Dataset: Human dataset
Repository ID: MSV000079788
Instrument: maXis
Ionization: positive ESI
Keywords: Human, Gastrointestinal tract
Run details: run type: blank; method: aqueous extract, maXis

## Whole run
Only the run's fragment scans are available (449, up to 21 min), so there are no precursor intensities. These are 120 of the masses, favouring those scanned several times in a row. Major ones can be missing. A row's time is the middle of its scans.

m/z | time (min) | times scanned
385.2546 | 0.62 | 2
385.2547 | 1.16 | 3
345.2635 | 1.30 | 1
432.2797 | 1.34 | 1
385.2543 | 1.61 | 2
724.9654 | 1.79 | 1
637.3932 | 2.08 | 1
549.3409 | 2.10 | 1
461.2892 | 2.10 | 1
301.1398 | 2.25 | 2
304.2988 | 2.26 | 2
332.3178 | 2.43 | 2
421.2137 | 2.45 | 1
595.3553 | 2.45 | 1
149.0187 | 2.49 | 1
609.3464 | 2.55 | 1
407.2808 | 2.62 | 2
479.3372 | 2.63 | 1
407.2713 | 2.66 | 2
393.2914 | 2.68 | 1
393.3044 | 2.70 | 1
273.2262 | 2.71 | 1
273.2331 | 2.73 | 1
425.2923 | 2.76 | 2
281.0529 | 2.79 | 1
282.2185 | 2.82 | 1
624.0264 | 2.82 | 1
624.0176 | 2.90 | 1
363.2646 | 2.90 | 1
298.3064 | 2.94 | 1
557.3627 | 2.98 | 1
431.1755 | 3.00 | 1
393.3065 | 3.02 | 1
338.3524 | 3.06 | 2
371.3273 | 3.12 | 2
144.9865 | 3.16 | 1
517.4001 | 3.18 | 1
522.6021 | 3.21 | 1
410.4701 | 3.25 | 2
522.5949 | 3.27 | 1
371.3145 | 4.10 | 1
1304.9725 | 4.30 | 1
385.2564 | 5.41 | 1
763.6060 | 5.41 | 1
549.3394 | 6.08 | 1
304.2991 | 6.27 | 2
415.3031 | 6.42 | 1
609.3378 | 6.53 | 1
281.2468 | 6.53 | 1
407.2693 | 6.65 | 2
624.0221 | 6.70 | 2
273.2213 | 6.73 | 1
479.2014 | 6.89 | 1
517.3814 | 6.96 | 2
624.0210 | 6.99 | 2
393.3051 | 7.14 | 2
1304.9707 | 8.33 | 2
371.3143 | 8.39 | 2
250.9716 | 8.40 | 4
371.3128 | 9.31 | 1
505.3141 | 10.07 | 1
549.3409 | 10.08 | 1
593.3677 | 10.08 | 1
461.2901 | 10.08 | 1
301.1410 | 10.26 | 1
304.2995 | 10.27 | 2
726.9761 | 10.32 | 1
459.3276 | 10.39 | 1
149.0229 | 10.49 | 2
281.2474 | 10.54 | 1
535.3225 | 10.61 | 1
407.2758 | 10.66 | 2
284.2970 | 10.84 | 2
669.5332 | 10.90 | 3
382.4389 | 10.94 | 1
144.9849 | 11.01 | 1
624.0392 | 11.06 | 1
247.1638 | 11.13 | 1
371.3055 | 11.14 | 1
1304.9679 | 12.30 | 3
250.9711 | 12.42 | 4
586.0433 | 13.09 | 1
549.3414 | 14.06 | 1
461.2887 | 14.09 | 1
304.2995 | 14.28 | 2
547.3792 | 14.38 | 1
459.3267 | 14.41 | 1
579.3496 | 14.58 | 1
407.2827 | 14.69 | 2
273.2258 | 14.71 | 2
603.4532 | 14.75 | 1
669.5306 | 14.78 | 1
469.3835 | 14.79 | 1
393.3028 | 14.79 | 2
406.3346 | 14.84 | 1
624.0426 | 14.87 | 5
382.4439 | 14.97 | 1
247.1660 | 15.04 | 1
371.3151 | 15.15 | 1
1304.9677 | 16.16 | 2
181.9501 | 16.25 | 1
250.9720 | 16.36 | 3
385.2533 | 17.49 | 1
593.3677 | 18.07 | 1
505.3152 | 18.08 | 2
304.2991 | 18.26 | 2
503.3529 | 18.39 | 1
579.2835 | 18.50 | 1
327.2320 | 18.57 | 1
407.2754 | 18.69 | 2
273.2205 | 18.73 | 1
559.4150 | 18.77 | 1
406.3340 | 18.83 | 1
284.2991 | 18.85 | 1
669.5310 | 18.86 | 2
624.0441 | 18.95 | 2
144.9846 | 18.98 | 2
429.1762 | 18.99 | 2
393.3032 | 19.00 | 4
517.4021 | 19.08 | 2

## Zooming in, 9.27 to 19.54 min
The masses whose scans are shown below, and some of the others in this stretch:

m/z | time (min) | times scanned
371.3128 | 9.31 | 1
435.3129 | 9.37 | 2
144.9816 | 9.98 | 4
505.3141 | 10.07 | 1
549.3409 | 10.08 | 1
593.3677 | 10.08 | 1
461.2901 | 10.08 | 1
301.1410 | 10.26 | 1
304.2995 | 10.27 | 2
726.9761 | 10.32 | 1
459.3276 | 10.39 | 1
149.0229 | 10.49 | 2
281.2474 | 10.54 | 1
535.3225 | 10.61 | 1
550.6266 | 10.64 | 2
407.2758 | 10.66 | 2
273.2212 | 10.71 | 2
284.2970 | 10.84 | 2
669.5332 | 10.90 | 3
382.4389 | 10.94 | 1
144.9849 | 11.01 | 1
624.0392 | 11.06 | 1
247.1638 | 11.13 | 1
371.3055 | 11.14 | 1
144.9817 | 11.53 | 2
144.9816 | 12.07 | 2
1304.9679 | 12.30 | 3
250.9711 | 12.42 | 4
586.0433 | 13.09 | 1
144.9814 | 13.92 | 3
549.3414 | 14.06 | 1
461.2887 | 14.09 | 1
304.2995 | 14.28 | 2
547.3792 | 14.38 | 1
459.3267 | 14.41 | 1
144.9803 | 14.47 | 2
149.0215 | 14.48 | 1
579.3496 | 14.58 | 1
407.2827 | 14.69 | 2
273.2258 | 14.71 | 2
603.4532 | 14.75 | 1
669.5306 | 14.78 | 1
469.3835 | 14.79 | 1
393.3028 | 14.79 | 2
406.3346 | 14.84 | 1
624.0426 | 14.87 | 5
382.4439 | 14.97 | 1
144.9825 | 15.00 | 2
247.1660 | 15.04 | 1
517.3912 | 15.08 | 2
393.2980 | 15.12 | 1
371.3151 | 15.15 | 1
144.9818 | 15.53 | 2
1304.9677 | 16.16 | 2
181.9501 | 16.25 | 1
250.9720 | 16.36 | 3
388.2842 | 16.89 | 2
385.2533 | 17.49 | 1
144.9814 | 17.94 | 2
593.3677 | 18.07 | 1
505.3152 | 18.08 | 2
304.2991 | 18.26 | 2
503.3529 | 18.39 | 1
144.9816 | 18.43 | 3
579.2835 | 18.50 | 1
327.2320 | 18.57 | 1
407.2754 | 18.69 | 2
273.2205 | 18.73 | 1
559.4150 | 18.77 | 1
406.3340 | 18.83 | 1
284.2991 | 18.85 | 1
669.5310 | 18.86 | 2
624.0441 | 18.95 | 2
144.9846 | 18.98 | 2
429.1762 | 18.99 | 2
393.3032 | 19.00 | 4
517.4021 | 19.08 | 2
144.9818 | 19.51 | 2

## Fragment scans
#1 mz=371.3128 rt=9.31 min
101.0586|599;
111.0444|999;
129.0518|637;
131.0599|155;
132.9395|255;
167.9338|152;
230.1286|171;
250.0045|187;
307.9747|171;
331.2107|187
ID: Tentative composition C22H43O4+. Some main peaks are unassigned, so the spectrum may be mixed.

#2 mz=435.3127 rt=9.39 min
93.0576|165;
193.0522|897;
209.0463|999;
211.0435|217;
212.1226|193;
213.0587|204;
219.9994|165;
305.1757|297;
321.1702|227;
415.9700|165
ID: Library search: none. Tentative formulas, best first: C23H47O5S+ 0.20.

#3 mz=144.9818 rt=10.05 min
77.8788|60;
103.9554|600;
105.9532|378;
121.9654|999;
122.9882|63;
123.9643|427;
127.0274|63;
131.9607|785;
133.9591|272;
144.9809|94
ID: Reads as inorganic or metal-containing ion.

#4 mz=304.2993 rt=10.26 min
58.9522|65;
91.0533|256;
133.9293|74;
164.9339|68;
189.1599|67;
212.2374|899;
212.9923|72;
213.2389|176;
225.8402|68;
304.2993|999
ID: The ion is C21H38N+.
Peak formulas, by exact mass: 91.0533 = C7H7+; 212.2374 = C14H30N+ (C7H8 lost); 304.2993 = precursor

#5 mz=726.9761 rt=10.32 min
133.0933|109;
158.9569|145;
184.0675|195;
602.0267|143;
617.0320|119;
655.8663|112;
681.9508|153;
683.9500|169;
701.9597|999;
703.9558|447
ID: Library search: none. No confident formula. Neutral losses: CH3NO to 681.9508.

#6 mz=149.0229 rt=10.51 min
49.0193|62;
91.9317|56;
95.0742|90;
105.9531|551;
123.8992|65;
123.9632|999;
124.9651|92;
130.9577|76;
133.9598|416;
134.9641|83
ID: Reads as inorganic or metal-containing ion.

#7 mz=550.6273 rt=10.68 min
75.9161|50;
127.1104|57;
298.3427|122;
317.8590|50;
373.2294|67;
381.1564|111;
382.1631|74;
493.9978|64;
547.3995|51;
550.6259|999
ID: Tentative composition C38H80N+.

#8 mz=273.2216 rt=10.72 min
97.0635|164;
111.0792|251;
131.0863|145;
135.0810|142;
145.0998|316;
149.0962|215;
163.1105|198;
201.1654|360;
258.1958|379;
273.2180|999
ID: Ion C19H29O+, likely [M+H]+ of C19H28O; structure open.
Peak formulas, by exact mass: 97.0635 = C6H9O+; 111.0792 = C7H11O+; 131.0863 = C10H11+; 135.0810 = C9H11O+; 145.0998 = C11H13+; 149.0962 = C10H13O+; 163.1105 = C11H15O+; 273.2180 = precursor

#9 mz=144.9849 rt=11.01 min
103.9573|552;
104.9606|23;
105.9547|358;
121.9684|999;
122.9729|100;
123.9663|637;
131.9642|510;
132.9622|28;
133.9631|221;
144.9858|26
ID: Reads as inorganic or metal-containing ion.

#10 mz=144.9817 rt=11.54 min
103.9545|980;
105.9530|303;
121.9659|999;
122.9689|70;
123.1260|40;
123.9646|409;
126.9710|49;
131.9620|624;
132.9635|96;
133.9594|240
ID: Reads as inorganic or metal-containing ion.

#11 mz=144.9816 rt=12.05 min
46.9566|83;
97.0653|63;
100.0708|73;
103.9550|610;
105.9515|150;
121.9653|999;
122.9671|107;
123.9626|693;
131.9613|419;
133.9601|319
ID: Reads as inorganic or metal-containing ion.

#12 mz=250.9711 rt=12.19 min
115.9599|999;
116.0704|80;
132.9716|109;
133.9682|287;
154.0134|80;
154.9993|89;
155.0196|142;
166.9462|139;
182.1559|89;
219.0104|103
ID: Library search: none. No confident formula.

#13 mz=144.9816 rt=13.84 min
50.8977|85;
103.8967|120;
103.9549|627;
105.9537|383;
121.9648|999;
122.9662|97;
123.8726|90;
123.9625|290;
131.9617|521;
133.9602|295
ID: Reads as inorganic or metal-containing ion.

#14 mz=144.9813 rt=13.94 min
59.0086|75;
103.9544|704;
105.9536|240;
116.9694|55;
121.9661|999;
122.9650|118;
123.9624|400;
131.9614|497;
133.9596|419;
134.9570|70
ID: Reads as inorganic or metal-containing ion.

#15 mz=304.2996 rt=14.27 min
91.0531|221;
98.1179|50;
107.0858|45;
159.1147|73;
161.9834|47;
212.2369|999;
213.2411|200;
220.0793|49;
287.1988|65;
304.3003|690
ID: The ion is C21H38N+. A better scan would help confirm this.
Peak formulas, by exact mass: 91.0531 = C7H7+; 107.0858 = C8H11+; 212.2369 = C14H30N+ (C7H8 lost); 304.3003 = precursor

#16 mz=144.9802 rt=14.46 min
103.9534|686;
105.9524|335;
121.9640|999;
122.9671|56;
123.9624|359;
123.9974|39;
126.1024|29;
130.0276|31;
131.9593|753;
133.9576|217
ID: Reads as inorganic or metal-containing ion.

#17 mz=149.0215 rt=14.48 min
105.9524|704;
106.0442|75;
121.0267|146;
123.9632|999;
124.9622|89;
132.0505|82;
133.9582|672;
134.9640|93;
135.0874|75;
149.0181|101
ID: Reads as inorganic or metal-containing ion.

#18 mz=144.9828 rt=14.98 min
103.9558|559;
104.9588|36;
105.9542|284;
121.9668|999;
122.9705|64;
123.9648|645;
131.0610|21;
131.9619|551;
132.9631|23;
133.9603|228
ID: Reads as inorganic or metal-containing ion.

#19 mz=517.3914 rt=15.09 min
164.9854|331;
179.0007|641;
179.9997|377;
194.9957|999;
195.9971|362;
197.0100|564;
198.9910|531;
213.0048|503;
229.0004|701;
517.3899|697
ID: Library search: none. No confident formula.

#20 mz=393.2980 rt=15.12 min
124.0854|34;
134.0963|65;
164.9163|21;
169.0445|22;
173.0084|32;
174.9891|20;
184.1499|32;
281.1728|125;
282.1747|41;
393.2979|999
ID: The ion is C22H42NaO4+. This ion alone may not settle the call.

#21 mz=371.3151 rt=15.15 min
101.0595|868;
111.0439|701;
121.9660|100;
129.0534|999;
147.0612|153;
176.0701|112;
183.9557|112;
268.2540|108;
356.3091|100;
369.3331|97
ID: The ion is C22H43O4+.
Peak formulas, by exact mass: 101.0595 = C5H9O2+; 111.0439 = C6H7O2+; 129.0534 = C6H9O3+

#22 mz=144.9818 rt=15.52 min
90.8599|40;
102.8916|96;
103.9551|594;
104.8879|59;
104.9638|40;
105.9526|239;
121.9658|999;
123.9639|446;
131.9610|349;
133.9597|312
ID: Reads as inorganic or metal-containing ion.

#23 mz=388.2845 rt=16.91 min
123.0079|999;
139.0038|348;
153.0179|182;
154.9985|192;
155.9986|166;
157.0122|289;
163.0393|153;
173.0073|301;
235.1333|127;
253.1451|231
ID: Tentative composition C24H38NO3+. Some main peaks are unassigned, so the spectrum may be mixed.

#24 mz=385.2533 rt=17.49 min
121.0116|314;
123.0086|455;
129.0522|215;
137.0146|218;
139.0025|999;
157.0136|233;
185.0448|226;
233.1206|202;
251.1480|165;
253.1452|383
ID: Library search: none. No confident formula.

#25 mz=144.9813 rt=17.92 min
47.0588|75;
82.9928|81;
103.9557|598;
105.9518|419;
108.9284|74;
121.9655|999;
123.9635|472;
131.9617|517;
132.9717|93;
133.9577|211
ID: Reads as inorganic or metal-containing ion.

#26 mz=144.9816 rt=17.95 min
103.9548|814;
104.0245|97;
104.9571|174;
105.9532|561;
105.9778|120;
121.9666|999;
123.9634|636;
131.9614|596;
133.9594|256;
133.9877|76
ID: Reads as inorganic or metal-containing ion.

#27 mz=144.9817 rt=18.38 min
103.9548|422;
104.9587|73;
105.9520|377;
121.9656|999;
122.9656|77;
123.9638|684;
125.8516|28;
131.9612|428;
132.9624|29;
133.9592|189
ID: Reads as inorganic or metal-containing ion.

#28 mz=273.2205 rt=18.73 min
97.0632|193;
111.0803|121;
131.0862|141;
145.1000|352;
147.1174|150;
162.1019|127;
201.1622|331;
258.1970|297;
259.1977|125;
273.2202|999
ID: The ion is C19H29O+.
Peak formulas, by exact mass: 97.0632 = C6H9O+; 111.0803 = C7H11O+; 131.0862 = C10H11+; 145.1000 = C11H13+; 147.1174 = C11H15+; 201.1622 = C15H21+ (C4H8O lost); 273.2202 = precursor

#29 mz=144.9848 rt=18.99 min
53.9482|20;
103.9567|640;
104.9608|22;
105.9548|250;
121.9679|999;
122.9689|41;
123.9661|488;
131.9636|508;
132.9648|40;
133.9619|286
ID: Reads as inorganic or metal-containing ion.

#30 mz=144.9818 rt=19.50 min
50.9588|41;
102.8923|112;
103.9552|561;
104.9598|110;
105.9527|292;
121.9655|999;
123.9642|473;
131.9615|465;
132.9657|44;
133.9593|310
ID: Reads as inorganic or metal-containing ion.

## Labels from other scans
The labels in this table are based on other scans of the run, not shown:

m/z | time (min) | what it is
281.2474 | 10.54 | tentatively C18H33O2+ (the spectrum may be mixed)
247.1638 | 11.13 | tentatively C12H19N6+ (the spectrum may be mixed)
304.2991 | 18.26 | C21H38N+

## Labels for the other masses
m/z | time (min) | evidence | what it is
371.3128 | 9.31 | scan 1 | tentatively C22H43O4+ (the spectrum may be mixed)
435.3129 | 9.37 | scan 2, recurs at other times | not assigned (perhaps background, or a peak's tail)
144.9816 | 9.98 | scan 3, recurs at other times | probably an inorganic or metal-containing ion (perhaps background, or a peak's tail)
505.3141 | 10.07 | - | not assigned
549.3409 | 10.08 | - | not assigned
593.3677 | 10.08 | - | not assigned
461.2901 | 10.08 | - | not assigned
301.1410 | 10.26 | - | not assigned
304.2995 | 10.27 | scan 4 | C21H38N+
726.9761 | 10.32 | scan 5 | not assigned
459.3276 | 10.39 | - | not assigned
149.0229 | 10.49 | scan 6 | probably an inorganic or metal-containing ion
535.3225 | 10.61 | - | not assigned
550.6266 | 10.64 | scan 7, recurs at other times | tentatively C38H80N+ (perhaps background, or a peak's tail)
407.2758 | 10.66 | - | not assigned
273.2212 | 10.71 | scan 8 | probably C19H28O [M+H]+
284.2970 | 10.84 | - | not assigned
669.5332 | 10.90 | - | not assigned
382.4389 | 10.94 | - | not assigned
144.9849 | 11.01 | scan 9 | probably an inorganic or metal-containing ion
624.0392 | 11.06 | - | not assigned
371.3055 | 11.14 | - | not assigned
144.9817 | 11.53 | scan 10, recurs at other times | probably an inorganic or metal-containing ion (perhaps background, or a peak's tail)
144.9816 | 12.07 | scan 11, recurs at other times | probably an inorganic or metal-containing ion (perhaps background, or a peak's tail)
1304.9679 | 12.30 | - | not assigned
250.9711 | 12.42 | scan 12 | not assigned
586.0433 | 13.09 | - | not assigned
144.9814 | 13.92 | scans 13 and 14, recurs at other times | probably an inorganic or metal-containing ion (perhaps background, or a peak's tail)
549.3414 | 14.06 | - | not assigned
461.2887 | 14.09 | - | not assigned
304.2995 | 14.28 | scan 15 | probably C21H38N+
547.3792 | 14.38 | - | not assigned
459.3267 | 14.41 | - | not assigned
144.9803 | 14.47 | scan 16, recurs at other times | probably an inorganic or metal-containing ion (perhaps background, or a peak's tail)
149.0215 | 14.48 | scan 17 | probably an inorganic or metal-containing ion
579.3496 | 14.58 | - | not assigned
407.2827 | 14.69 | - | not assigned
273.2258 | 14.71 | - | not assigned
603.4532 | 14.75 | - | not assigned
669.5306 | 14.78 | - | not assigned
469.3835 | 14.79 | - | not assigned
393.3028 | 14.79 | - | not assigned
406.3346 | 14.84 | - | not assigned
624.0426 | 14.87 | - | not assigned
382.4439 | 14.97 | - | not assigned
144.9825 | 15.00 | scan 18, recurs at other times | probably an inorganic or metal-containing ion (perhaps background, or a peak's tail)
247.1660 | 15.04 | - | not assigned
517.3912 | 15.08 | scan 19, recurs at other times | not assigned (perhaps background, or a peak's tail)
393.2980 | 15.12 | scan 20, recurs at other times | probably C22H42NaO4+ (perhaps background, or a peak's tail)
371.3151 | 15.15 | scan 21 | C22H43O4+
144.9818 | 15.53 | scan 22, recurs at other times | probably an inorganic or metal-containing ion (perhaps background, or a peak's tail)
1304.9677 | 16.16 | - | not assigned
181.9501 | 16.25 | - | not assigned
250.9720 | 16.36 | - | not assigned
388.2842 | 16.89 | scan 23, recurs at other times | tentatively C24H38NO3+ (the spectrum may be mixed) (perhaps background, or a peak's tail)
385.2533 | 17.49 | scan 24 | not assigned
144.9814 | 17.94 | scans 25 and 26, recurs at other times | probably an inorganic or metal-containing ion (perhaps background, or a peak's tail)
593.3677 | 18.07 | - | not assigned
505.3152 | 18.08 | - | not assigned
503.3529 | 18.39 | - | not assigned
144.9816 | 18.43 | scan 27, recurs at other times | probably an inorganic or metal-containing ion (perhaps background, or a peak's tail)
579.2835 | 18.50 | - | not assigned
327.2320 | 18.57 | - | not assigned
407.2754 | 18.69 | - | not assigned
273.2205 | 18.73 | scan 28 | C19H29O+
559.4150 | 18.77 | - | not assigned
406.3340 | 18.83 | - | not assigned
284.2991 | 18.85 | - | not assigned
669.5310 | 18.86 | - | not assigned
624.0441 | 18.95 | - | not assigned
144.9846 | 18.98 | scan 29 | probably an inorganic or metal-containing ion
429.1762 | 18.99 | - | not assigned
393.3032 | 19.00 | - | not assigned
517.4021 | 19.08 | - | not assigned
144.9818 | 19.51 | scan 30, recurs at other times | probably an inorganic or metal-containing ion (perhaps background, or a peak's tail)